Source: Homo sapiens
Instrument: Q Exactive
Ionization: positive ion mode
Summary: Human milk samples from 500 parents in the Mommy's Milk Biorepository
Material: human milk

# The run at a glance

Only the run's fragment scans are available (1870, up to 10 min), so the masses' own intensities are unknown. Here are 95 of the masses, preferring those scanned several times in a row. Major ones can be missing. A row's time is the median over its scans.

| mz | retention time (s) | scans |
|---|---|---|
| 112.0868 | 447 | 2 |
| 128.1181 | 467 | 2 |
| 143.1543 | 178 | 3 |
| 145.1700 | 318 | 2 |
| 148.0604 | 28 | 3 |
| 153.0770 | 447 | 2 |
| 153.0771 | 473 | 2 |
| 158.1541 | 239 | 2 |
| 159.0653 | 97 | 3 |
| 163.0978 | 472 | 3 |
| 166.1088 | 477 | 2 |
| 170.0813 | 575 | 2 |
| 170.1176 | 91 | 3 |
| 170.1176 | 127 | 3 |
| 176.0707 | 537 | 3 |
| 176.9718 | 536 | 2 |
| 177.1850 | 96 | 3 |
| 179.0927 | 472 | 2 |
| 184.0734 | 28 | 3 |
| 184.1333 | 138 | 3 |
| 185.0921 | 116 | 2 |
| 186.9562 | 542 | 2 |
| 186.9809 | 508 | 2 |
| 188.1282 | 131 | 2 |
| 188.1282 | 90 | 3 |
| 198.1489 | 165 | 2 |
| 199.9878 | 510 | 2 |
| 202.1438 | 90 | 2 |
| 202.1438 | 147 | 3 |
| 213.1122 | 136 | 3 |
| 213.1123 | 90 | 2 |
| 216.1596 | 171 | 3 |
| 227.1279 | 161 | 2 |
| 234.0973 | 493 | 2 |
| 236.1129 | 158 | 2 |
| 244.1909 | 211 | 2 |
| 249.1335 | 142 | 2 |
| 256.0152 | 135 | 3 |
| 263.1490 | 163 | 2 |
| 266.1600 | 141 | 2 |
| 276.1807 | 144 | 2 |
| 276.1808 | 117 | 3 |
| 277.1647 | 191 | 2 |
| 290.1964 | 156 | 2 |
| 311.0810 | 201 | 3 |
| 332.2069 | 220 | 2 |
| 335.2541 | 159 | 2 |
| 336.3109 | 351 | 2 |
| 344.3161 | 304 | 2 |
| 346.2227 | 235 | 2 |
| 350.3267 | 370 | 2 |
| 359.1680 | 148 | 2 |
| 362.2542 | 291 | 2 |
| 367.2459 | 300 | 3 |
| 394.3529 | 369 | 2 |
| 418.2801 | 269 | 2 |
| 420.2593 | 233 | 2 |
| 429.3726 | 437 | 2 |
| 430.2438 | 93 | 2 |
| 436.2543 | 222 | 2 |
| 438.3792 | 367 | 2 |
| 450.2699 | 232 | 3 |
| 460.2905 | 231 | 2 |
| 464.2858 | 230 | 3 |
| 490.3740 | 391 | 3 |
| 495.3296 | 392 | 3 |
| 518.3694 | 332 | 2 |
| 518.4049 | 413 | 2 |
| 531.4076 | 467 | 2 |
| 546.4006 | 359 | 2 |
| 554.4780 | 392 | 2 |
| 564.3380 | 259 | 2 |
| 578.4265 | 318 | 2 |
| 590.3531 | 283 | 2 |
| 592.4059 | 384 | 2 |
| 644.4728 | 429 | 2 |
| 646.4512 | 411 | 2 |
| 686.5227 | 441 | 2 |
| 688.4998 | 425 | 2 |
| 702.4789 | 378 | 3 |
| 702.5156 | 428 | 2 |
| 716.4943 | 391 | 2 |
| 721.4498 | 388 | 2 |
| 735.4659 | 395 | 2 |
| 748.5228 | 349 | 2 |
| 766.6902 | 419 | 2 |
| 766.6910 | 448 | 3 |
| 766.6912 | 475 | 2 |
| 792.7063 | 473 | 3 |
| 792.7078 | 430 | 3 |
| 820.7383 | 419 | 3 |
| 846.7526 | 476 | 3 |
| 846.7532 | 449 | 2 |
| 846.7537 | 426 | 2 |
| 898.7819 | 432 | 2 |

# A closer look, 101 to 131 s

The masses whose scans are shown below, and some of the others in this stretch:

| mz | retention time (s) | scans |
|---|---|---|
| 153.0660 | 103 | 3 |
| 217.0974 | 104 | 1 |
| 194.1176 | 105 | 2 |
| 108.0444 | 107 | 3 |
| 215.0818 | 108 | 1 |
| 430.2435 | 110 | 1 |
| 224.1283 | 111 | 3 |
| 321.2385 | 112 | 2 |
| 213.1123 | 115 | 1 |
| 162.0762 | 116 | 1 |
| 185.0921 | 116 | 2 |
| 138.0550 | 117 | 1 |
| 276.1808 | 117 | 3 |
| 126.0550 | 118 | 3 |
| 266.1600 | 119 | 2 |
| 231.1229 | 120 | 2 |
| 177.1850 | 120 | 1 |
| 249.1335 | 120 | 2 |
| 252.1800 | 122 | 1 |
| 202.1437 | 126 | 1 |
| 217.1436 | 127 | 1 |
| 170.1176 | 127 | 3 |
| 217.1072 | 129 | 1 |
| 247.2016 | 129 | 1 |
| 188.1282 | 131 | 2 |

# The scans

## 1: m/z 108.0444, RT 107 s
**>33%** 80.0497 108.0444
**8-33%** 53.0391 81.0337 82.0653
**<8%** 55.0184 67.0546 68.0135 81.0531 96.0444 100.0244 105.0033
Ion formula C6H6NO+; adduct and structure open.
Chance of each structure: 3-amino-4-hydroxycyclohexa-2,5-dien-1-one, NC1=CC(=O)C=CC1O as [M+H-H2O]+, p=9%; Pyridine-3-carbaldehyde, O=Cc1cccnc1 as [M+H]+, p=5%; not listed, p=86%
Annotated peaks: 53.0391: C4H5+ loss of C2HNO; 55.0184: C3H3O+ loss of C3H3N; 68.0135: C3H2NO+ loss of C3H4; 80.0497: C5H6N+ loss of CO; 81.0337: C5H5O+ loss of HCN; 108.0444: C6H6NO+ precursor

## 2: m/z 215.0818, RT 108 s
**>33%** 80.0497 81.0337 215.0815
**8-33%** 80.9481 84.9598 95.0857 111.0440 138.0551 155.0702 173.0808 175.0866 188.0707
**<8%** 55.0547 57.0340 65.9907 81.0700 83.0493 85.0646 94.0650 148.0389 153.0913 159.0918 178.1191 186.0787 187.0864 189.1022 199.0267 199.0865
Ion formula C12H11N2O2+; adduct and structure open.
Annotated peaks: 55.0547: C4H7+; 57.0340: C3H5O+; 80.0497: C5H6N+; 81.0337: C5H5O+; 83.0493: C5H7O+; 94.0650: C6H8N+; 111.0440: C6H7O2+; 138.0551: C7H8NO2+ loss of C5H3N; 148.0389: C8H6NO2+ loss of C4H5N; 159.0918: C10H11N2+ loss of C2O2; 187.0864: C11H11N2O+ loss of CO; 188.0707: C11H10NO2+ loss of HCN; 215.0815: C12H11N2O2+ precursor

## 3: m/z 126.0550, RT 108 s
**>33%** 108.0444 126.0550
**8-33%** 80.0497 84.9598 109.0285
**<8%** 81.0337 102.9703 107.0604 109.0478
Ion C6H8NO2+, likely [M+H]+ of C6H7NO2; structure open. Class: Phenols.
Chance of each structure for C6H7NO2 [M+H]+: 4-aminobenzene-1,3-diol, Nc1ccc(O)cc1O, p=6%; 4-Aminocatechol, Nc1ccc(O)c(O)c1, p=6%; 3-aminobenzene-1,2-diol, Nc1cccc(O)c1O, p=6%; 2-aminobenzene-1,3-diol, Nc1c(O)cccc1O, p=5%; aminohydroquinone, Nc1cc(O)ccc1O, p=4%; not listed, p=73%
Annotated peaks: 80.0497: C5H6N+ loss of CH2O2; 81.0337: C5H5O+ loss of CH3NO; 108.0444: C6H6NO+ loss of H2O; 109.0285: C6H5O2+ loss of NH3; 126.0550: C6H8NO2+ precursor

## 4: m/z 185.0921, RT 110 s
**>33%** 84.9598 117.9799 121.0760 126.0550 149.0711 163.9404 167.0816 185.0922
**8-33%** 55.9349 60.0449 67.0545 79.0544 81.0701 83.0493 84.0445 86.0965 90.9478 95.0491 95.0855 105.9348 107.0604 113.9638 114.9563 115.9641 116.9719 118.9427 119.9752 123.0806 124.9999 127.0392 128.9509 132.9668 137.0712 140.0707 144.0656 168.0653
Ion formula C8H13N2O3+; adduct and structure open.
Chance of each structure for C8H12N2O3 [M+H]+: 4-pyrazin-2-ylbutane-1,2,3-triol, OCC(O)C(O)Cc1cnccn1, p=22%; 3-[3-(hydroxymethyl)pyrazin-2-yl]propane-1,2-diol, OCc1nccnc1CC(O)CO, p=6%; not listed, p=72%
Annotated peaks: 60.0449: C2H6NO+; 67.0545: C5H7+; 79.0544: C6H7+; 81.0701: C6H9+; 83.0493: C5H7O+; 84.0445: C4H6NO+; 86.0965: C5H12N+ loss of C3HNO3; 95.0491: C6H7O+ loss of C2H6N2O2; 95.0855: C7H11+ loss of CH2N2O3; 107.0604: C6H7N2+ loss of C2H6O3; 121.0760: C7H9N2+ loss of CH2O2 + H2O; 126.0550: C6H8NO2+ loss of C2H5NO; 127.0392: C6H7O3+ loss of C2H6N2; 137.0712: C7H9N2O+ loss of CH4O2; 140.0707: C7H10NO2+ loss of CH3NO; 144.0656: C6H10NO3+ loss of C2H3N; 149.0711: C8H9N2O+ loss of 2 H2O; 167.0816: C8H11N2O2+ loss of H2O; 168.0653: C8H10NO3+ loss of NH3; 185.0922: C8H13N2O3+ precursor

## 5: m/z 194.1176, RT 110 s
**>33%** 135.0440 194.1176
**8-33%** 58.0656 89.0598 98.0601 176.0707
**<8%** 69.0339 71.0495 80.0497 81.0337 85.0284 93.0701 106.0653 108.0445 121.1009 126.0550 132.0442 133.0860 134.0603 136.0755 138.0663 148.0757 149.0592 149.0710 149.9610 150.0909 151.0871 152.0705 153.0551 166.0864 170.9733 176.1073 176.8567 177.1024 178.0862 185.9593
Ion formula C11H16NO2+; adduct and structure open.
Chance of each structure: (3-carboxyphenyl)methyl-trimethylazanium, C[N+](C)(C)Cc1cccc(C(=O)O)c1 as [M]+, p=21%; (4-carboxyphenyl)methyl-trimethylazanium, C[N+](C)(C)Cc1ccc(C(=O)O)cc1 as [M]+, p=15%; 1,3-Benzodioxolylbutanamine, CCC(N)Cc1ccc2c(c1)OCO2 as [M+H]+, p=8%; C[N+](C)(C)Cc1ccc2c(c1)OCO2 as [M]+ (in silico), p=3%; not listed, p=53%
Annotated peaks: 58.0656: C3H8N+; 69.0339: C4H5O+; 71.0495: C4H7O+; 80.0497: C5H6N+; 81.0337: C5H5O+; 85.0284: C4H5O2+; 93.0701: C7H9+; 98.0601: C5H8NO+ loss of C6H8O; 106.0653: C7H8N+ loss of C4H8O2; 108.0445: C6H6NO+ loss of C5H10O; 121.1009: C9H13+ loss of C2H3NO2; 126.0550: C6H8NO2+ loss of C5H8; 132.0442: C8H6NO+; 134.0603: C8H8NO+ loss of C3H8O; 135.0440: C8H7O2+ loss of C3H9N; 136.0755: C8H10NO+ loss of C3H6O; 148.0757: C9H10NO+ loss of C2H6O; 149.0592: C9H9O2+ loss of C2H7N; 150.0909: C9H12NO+ loss of C2H4O; 152.0705: C8H10NO2+ loss of C3H6; 166.0864: C9H12NO2+ loss of C2H4; 176.1073: C11H14NO+ loss of H2O; 178.0862: C10H12NO2+ loss of CH4; 194.1176: C11H16NO2+ precursor

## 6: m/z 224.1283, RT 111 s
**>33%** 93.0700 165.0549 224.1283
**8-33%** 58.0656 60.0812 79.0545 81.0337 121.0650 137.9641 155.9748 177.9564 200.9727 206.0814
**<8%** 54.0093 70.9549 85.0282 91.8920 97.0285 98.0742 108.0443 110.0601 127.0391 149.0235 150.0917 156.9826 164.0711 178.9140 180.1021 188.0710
Ion formula C12H18NO3+; adduct and structure open.
Annotated peaks: 58.0656: C3H8N+; 60.0812: C3H10N+; 79.0545: C6H7+; 81.0337: C5H5O+; 85.0282: C4H5O2+; 93.0700: C7H9+; 97.0285: C5H5O2+; 108.0443: C6H6NO+; 110.0601: C6H8NO+; 121.0650: C8H9O+; 127.0391: C6H7O3+ loss of C6H11N; 150.0917: C9H12NO+ loss of C3H6O2; 164.0711: C9H10NO2+ loss of C3H8O; 165.0549: C9H9O3+ loss of C3H9N; 180.1021: C10H14NO2+ loss of C2H4O; 224.1283: C12H18NO3+ precursor

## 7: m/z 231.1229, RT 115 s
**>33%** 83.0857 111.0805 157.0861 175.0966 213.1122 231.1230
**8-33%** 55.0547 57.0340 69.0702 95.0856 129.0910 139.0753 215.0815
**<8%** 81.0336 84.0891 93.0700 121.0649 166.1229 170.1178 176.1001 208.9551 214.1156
Ion formula C11H19O5+; adduct and structure open.
Annotated peaks: 55.0547: C4H7+; 57.0340: C3H5O+; 69.0702: C5H9+; 81.0336: C5H5O+; 83.0857: C6H11+; 93.0700: C7H9+; 95.0856: C7H11+; 111.0805: C7H11O+; 121.0649: C8H9O+; 129.0910: C7H13O2+; 139.0753: C8H11O2+ loss of C3H8O3; 157.0861: C8H13O3+ loss of C3H6O2; 175.0966: C8H15O4+ loss of C3H4O; 213.1122: C11H17O4+ loss of H2O; 231.1230: C11H19O5+ precursor

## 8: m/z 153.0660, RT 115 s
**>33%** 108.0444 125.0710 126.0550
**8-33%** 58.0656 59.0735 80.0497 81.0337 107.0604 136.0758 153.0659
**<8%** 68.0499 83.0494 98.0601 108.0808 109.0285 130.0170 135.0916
Ion formula C7H9N2O2+; adduct and structure open.
Annotated peaks: 68.0499: C4H6N+ loss of C3H3NO2; 80.0497: C5H6N+ loss of C2H3NO2; 81.0337: C5H5O+ loss of C2H4N2O; 83.0494: C5H7O+ loss of C2H2N2O; 98.0601: C5H8NO+ loss of C2HNO; 107.0604: C6H7N2+ loss of CH2O2; 108.0444: C6H6NO+ loss of CH3NO; 109.0285: C6H5O2+ loss of CH4N2; 125.0710: C6H9N2O+ loss of CO; 126.0550: C6H8NO2+ loss of HCN; 153.0659: C7H9N2O2+ precursor

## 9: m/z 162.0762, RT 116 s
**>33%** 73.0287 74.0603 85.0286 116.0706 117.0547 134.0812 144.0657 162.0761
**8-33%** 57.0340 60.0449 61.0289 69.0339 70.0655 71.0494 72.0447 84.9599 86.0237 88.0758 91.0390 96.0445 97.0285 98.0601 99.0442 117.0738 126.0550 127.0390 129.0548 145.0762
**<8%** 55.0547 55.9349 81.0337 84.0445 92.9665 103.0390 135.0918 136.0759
Ion formula C6H12NO4+; adduct and structure open.
Annotated peaks: 55.0547: C4H7+; 57.0340: C3H5O+; 60.0449: C2H6NO+; 61.0289: C2H5O2+; 69.0339: C4H5O+ loss of C2H7NO3; 70.0655: C4H8N+ loss of C2H4O4; 71.0494: C4H7O+ loss of C2H5NO3; 72.0447: C3H6NO+ loss of C3H6O3; 73.0287: C3H5O2+ loss of C3H7NO2; 74.0603: C3H8NO+ loss of C3H4O3; 81.0337: C5H5O+; 84.0445: C4H6NO+ loss of C2H6O3; 85.0286: C4H5O2+ loss of C2H7NO2; 86.0237: C3H4NO2+ loss of C3H8O2; 88.0758: C4H10NO+ loss of C2H2O3; 91.0390: C3H7O3+ loss of C3H5NO; 96.0445: C5H6NO+; 97.0285: C5H5O2+; 98.0601: C5H8NO+ loss of CH2O2 + H2O; 99.0442: C5H7O2+ loss of CH5NO2; 103.0390: C4H7O3+ loss of C2H5NO; 116.0706: C5H10NO2+ loss of CH2O2; 117.0547: C5H9O3+ loss of CH3NO; 126.0550: C6H8NO2+ loss of 2 H2O; 127.0390: C6H7O3+ loss of H2O + NH3; 134.0812: C5H12NO3+ loss of CO; 144.0657: C6H10NO3+ loss of H2O; 162.0761: C6H12NO4+ precursor

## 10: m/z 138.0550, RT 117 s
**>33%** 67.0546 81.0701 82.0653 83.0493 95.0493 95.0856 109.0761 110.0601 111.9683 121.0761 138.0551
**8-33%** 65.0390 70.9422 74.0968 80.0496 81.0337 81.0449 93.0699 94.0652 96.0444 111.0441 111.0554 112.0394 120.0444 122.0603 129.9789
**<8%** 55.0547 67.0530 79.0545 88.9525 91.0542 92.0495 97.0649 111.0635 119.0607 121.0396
Ion formula C7H8NO2+; adduct and structure open.
Annotated peaks: 55.0547: C4H7+ loss of C3HNO2; 65.0390: C5H5+ loss of C2H3NO2; 67.0546: C5H7+ loss of C2HNO2; 79.0545: C6H7+ loss of CHNO2; 80.0496: C5H6N+ loss of C2H2O2; 81.0337: C5H5O+ loss of C2H3NO; 82.0653: C5H8N+ loss of C2O2; 83.0493: C5H7O+ loss of C2HNO; 92.0495: C6H6N+ loss of CH2O2; 94.0652: C6H8N+ loss of CO2; 95.0493: C6H7O+ loss of HNCO; 96.0444: C5H6NO+ loss of C2H2O; 110.0601: C6H8NO+ loss of CO; 111.0441: C6H7O2+ loss of HCN; 112.0394: C5H6NO2+ loss of C2H2; 120.0444: C7H6NO+ loss of H2O; 138.0551: C7H8NO2+ precursor

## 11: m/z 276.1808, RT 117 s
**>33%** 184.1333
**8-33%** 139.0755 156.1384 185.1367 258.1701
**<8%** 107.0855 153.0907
Ion C13H26NO5+, likely [M+H]+ of C13H25NO5; structure open. Class: Fatty Acyls.
Chance of each structure for C13H25NO5 [M+H]+: CN(C)C(=O)CCCCCCC(=O)OCC(O)CO (in silico), p=19%; not listed, p=81%
Annotated peaks: 107.0855: C8H11+; 139.0755: C8H11O2+; 156.1384: C9H18NO+; 184.1333: C10H18NO2+ loss of C3H8O3; 258.1701: C13H24NO4+ loss of H2O

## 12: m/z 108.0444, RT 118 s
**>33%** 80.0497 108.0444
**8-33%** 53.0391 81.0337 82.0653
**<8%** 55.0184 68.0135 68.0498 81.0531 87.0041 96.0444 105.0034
Ion formula C6H6NO+; adduct and structure open.
Chance of each structure: 3-amino-4-hydroxycyclohexa-2,5-dien-1-one, NC1=CC(=O)C=CC1O as [M+H-H2O]+, p=9%; Pyridine-3-carbaldehyde, O=Cc1cccnc1 as [M+H]+, p=5%; not listed, p=86%
Annotated peaks: 53.0391: C4H5+ loss of C2HNO; 55.0184: C3H3O+ loss of C3H3N; 68.0135: C3H2NO+ loss of C3H4; 80.0497: C5H6N+ loss of CO; 81.0337: C5H5O+ loss of HCN; 108.0444: C6H6NO+ precursor

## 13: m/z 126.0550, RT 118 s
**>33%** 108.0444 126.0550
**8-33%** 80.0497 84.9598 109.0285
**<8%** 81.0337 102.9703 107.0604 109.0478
Ion C6H8NO2+, likely [M+H]+ of C6H7NO2; structure open.
Chance of each structure for C6H7NO2 [M+H]+: 4-aminobenzene-1,3-diol, Nc1ccc(O)cc1O, p=6%; 4-Aminocatechol, Nc1ccc(O)c(O)c1, p=6%; 3-aminobenzene-1,2-diol, Nc1cccc(O)c1O, p=6%; 2-aminobenzene-1,3-diol, Nc1c(O)cccc1O, p=5%; aminohydroquinone, Nc1cc(O)ccc1O, p=4%; not listed, p=73%
Annotated peaks: 80.0497: C5H6N+ loss of CH2O2; 81.0337: C5H5O+ loss of CH3NO; 108.0444: C6H6NO+ loss of H2O; 109.0285: C6H5O2+ loss of NH3; 126.0550: C6H8NO2+ precursor

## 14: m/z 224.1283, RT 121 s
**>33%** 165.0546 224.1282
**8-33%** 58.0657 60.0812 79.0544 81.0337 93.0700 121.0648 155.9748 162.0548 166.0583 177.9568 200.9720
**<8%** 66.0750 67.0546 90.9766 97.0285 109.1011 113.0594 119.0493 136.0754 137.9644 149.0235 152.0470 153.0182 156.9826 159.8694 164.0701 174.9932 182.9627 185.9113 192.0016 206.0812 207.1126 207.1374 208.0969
Ion formula C12H18NO3+; adduct and structure open.
Annotated peaks: 58.0657: C3H8N+; 60.0812: C3H10N+; 67.0546: C5H7+; 79.0544: C6H7+; 81.0337: C5H5O+; 93.0700: C7H9+; 97.0285: C5H5O2+; 109.1011: C8H13+; 113.0594: C6H9O2+; 119.0493: C8H7O+; 121.0648: C8H9O+; 136.0754: C8H10NO+ loss of C4H8O2; 152.0470: C8H8O3+•; 162.0548: C9H8NO2+; 164.0701: C9H10NO2+ loss of C3H8O; 165.0546: C9H9O3+ loss of C3H9N; 208.0969: C11H14NO3+ loss of CH4; 224.1282: C12H18NO3+ precursor

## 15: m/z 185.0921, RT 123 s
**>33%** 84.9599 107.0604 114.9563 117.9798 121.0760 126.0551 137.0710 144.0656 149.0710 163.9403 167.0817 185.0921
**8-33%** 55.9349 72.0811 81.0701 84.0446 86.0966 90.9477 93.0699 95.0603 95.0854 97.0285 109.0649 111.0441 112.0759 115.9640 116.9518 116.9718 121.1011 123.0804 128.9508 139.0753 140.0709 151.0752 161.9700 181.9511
Ion formula C8H13N2O3+; adduct and structure open.
Annotated peaks: 72.0811: C4H10N+; 81.0701: C6H9+; 84.0446: C4H6NO+; 86.0966: C5H12N+ loss of C3HNO3; 93.0699: C7H9+ loss of CH4N2O3; 95.0603: C5H7N2+ loss of C3H6O3; 95.0854: C7H11+ loss of CH2N2O3; 97.0285: C5H5O2+ loss of C3H8N2O; 107.0604: C6H7N2+ loss of C2H6O3; 111.0441: C6H7O2+ loss of C2H6N2O; 112.0759: C6H10NO+ loss of C2H3NO2; 121.0760: C7H9N2+ loss of CH2O2 + H2O; 126.0551: C6H8NO2+ loss of C2H5NO; 137.0710: C7H9N2O+ loss of CH4O2; 140.0709: C7H10NO2+ loss of CH3NO; 144.0656: C6H10NO3+ loss of C2H3N; 149.0710: C8H9N2O+ loss of 2 H2O; 167.0817: C8H11N2O2+ loss of H2O; 185.0921: C8H13N2O3+ precursor

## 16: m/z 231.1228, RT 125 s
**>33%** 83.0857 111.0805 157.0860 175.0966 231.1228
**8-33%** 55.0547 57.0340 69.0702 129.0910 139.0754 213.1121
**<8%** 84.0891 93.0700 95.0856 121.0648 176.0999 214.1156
Ion formula C11H19O5+; adduct and structure open.
Annotated peaks: 55.0547: C4H7+; 57.0340: C3H5O+; 69.0702: C5H9+; 83.0857: C6H11+; 93.0700: C7H9+; 95.0856: C7H11+; 111.0805: C7H11O+; 121.0648: C8H9O+; 129.0910: C7H13O2+; 139.0754: C8H11O2+ loss of C3H8O3; 157.0860: C8H13O3+ loss of C3H6O2; 175.0966: C8H15O4+ loss of C3H4O; 213.1121: C11H17O4+ loss of H2O; 231.1228: C11H19O5+ precursor

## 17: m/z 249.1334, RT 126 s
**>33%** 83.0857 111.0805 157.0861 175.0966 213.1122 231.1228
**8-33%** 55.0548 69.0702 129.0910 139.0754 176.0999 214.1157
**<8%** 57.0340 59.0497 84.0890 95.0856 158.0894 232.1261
A weak lead: MG 8:1;O2, C11H20O6, [M+H]+.
Annotated peaks: 55.0548: C4H7+; 57.0340: C3H5O+; 59.0497: C3H7O+; 69.0702: C5H9+; 83.0857: C6H11+; 95.0856: C7H11+; 111.0805: C7H11O+; 129.0910: C7H13O2+; 139.0754: C8H11O2+; 157.0861: C8H13O3+ loss of C3H8O3; 175.0966: C8H15O4+ loss of C3H6O2; 213.1122: C11H17O4+ loss of 2 H2O; 231.1228: C11H19O5+ loss of H2O

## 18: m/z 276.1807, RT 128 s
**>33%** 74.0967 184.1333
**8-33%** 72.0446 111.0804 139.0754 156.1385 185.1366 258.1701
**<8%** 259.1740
Ion C13H26NO5+, likely [M+H]+ of C13H25NO5; structure open.
Chance of each structure for C13H25NO5 [M+H]+: CN(C)C(=O)CCCCCCC(=O)OCC(O)CO (in silico), p=19%; not listed, p=81%
Annotated peaks: 72.0446: C3H6NO+; 74.0967: C4H12N+; 111.0804: C7H11O+; 139.0754: C8H11O2+; 156.1385: C9H18NO+; 184.1333: C10H18NO2+ loss of C3H8O3; 258.1701: C13H24NO4+ loss of H2O

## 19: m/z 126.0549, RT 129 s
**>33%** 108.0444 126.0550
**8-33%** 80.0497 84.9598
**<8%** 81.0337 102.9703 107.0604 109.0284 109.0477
Ion C6H8NO2+, likely [M+H]+ of C6H7NO2; structure open. Class: Phenols.
Chance of each structure for C6H7NO2 [M+H]+: 4-aminobenzene-1,3-diol, Nc1ccc(O)cc1O, p=6%; 4-Aminocatechol, Nc1ccc(O)c(O)c1, p=6%; 3-aminobenzene-1,2-diol, Nc1cccc(O)c1O, p=6%; 2-aminobenzene-1,3-diol, Nc1c(O)cccc1O, p=5%; aminohydroquinone, Nc1cc(O)ccc1O, p=4%; not listed, p=73%
Annotated peaks: 80.0497: C5H6N+ loss of CH2O2; 81.0337: C5H5O+ loss of CH3NO; 108.0444: C6H6NO+ loss of H2O; 109.0284: C6H5O2+ loss of NH3; 126.0550: C6H8NO2+ precursor

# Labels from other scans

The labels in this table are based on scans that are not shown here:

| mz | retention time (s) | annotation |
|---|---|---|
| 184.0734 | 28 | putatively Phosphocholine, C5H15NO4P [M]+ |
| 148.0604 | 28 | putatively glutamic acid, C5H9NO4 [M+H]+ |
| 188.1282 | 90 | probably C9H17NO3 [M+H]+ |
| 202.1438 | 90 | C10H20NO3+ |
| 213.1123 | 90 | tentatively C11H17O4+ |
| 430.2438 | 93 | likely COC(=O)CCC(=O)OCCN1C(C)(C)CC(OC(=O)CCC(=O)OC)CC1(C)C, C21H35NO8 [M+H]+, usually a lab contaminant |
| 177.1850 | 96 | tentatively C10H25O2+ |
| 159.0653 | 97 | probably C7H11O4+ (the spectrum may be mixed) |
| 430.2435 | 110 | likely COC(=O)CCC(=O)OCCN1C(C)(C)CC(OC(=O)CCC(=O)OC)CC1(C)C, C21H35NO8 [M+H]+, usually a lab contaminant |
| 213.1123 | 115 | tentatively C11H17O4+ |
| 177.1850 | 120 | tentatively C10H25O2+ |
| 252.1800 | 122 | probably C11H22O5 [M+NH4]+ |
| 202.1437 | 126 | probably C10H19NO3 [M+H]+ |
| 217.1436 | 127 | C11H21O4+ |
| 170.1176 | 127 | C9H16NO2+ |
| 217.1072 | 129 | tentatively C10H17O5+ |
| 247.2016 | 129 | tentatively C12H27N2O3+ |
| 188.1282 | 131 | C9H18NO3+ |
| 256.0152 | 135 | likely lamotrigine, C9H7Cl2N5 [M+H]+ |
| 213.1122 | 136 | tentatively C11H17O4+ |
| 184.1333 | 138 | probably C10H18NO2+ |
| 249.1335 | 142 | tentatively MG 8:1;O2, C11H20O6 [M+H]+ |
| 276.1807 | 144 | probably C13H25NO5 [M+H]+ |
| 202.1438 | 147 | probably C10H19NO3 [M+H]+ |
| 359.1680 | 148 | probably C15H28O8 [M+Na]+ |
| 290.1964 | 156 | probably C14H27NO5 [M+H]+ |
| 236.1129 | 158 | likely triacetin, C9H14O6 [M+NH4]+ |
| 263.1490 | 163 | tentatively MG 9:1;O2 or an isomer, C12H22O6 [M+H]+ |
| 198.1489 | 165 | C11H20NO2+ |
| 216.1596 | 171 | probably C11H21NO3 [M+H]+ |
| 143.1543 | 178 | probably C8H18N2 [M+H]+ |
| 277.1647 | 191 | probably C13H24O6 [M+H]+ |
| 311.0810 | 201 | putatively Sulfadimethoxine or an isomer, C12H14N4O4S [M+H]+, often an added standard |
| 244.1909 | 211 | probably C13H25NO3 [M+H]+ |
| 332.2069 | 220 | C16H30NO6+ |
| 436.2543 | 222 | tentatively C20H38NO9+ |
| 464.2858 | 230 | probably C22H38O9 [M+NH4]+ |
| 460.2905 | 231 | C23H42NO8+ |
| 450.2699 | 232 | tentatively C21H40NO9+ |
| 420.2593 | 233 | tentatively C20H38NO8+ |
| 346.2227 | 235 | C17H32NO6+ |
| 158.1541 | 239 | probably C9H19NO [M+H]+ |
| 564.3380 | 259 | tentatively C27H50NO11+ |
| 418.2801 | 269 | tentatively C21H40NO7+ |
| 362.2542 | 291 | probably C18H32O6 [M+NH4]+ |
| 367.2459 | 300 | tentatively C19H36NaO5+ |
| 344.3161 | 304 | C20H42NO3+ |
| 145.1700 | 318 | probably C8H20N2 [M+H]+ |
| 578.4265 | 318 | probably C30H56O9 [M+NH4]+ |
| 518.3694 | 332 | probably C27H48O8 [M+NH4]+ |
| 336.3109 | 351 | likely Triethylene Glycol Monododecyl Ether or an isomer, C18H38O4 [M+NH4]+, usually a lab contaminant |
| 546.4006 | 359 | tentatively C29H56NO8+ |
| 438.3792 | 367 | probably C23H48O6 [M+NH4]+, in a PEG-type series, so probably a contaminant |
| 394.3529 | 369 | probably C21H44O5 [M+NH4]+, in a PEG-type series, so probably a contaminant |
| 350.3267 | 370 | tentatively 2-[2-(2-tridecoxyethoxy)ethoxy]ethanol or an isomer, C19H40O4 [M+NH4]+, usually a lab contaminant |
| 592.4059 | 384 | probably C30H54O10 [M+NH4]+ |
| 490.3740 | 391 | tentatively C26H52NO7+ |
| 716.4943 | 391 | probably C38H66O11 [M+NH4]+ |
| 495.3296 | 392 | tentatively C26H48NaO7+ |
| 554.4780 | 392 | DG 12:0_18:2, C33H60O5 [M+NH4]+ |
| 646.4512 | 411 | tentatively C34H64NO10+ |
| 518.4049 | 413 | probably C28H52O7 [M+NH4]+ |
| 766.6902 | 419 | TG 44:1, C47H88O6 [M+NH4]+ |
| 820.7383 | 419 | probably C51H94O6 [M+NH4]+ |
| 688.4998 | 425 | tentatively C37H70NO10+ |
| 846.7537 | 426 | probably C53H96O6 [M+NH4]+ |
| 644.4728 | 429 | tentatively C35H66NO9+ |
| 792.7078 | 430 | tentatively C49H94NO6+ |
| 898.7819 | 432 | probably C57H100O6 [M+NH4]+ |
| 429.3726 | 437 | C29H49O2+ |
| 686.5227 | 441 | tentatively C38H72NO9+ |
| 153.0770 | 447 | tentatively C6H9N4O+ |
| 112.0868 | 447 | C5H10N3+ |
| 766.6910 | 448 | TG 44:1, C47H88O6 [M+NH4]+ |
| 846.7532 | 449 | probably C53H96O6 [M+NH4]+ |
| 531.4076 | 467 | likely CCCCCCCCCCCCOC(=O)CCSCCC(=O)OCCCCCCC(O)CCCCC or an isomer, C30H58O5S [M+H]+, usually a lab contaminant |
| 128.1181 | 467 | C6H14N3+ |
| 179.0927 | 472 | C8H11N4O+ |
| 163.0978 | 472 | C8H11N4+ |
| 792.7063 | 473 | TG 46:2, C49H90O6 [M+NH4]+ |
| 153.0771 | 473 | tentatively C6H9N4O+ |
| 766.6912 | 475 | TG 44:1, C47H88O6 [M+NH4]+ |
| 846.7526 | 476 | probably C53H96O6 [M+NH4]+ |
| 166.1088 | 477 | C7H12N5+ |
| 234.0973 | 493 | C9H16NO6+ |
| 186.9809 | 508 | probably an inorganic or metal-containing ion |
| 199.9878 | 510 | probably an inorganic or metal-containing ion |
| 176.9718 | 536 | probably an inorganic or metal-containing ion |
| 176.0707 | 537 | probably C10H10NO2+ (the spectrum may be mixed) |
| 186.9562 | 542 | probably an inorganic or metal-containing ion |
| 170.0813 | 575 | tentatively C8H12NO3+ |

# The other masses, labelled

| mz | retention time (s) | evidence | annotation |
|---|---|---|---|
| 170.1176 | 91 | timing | probably [M+H-H2O]+ of the molecule that gives 188.1282 (C9H17NO3) |
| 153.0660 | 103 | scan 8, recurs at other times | C7H9N2O2+ (perhaps background, or a peak's tail) |
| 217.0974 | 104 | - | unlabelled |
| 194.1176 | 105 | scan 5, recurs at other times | C11H16NO2+ (perhaps background, or a peak's tail) |
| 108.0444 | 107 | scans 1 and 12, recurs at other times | C6H6NO+ (perhaps background, or a peak's tail) |
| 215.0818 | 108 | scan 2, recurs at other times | C12H11N2O2+ (perhaps background, or a peak's tail) |
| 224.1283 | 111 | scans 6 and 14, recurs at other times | C12H18NO3+ (perhaps background, or a peak's tail) |
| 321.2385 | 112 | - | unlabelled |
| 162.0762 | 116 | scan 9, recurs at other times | C6H12NO4+ (perhaps background, or a peak's tail) |
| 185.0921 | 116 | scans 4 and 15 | C8H13N2O3+ |
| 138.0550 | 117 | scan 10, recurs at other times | C7H8NO2+ (perhaps background, or a peak's tail) |
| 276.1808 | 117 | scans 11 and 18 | probably C13H25NO5 [M+H]+ |
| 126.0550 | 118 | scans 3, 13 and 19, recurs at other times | probably C6H7NO2 [M+H]+ (perhaps background, or a peak's tail) |
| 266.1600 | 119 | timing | probably [M+NH4]+ of the molecule that gives 249.1335 (tentatively MG 8:1;O2) |
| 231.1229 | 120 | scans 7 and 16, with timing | probably [M+H-H2O]+ of the molecule that gives 249.1335 (tentatively MG 8:1;O2) |
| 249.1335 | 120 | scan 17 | tentatively MG 8:1;O2, C11H20O6 [M+H]+ |
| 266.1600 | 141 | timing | probably [M+NH4]+ of the molecule that gives 249.1335 (tentatively MG 8:1;O2) |
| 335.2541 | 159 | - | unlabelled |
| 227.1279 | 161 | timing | probably [M+H-2H2O]+ of the molecule that gives 263.1490 (tentatively MG 9:1;O2 or an isomer) |
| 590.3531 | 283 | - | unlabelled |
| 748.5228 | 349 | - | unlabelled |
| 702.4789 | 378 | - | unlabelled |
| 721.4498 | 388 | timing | probably [M+Na]+ of the molecule that gives 716.4943 (C38H66O11) |
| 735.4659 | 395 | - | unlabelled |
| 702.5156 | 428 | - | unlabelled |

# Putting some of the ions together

- At 90 s, 2 masses probably come from one molecule, C9H17NO3: 188.1282 [M+H]+ and 170.1176 [M+H-H2O]+.
- At 120 s, 3 masses probably come from one molecule, tentatively MG 8:1;O2 (C11H20O6): 249.1335 [M+H]+, 266.1600 [M+NH4]+ and 231.1229 [M+H-H2O]+.
- At 142 s, 2 masses probably come from one molecule, tentatively MG 8:1;O2 (C11H20O6): 249.1335 [M+H]+ and 266.1600 [M+NH4]+.
- At 163 s, 2 masses probably come from one molecule, tentatively MG 9:1;O2 or an isomer (C12H22O6): 263.1490 [M+H]+ and 227.1279 [M+H-2H2O]+.
- At 391 s, 2 masses probably come from one molecule, C38H66O11: 716.4943 [M+NH4]+ and 721.4498 [M+Na]+.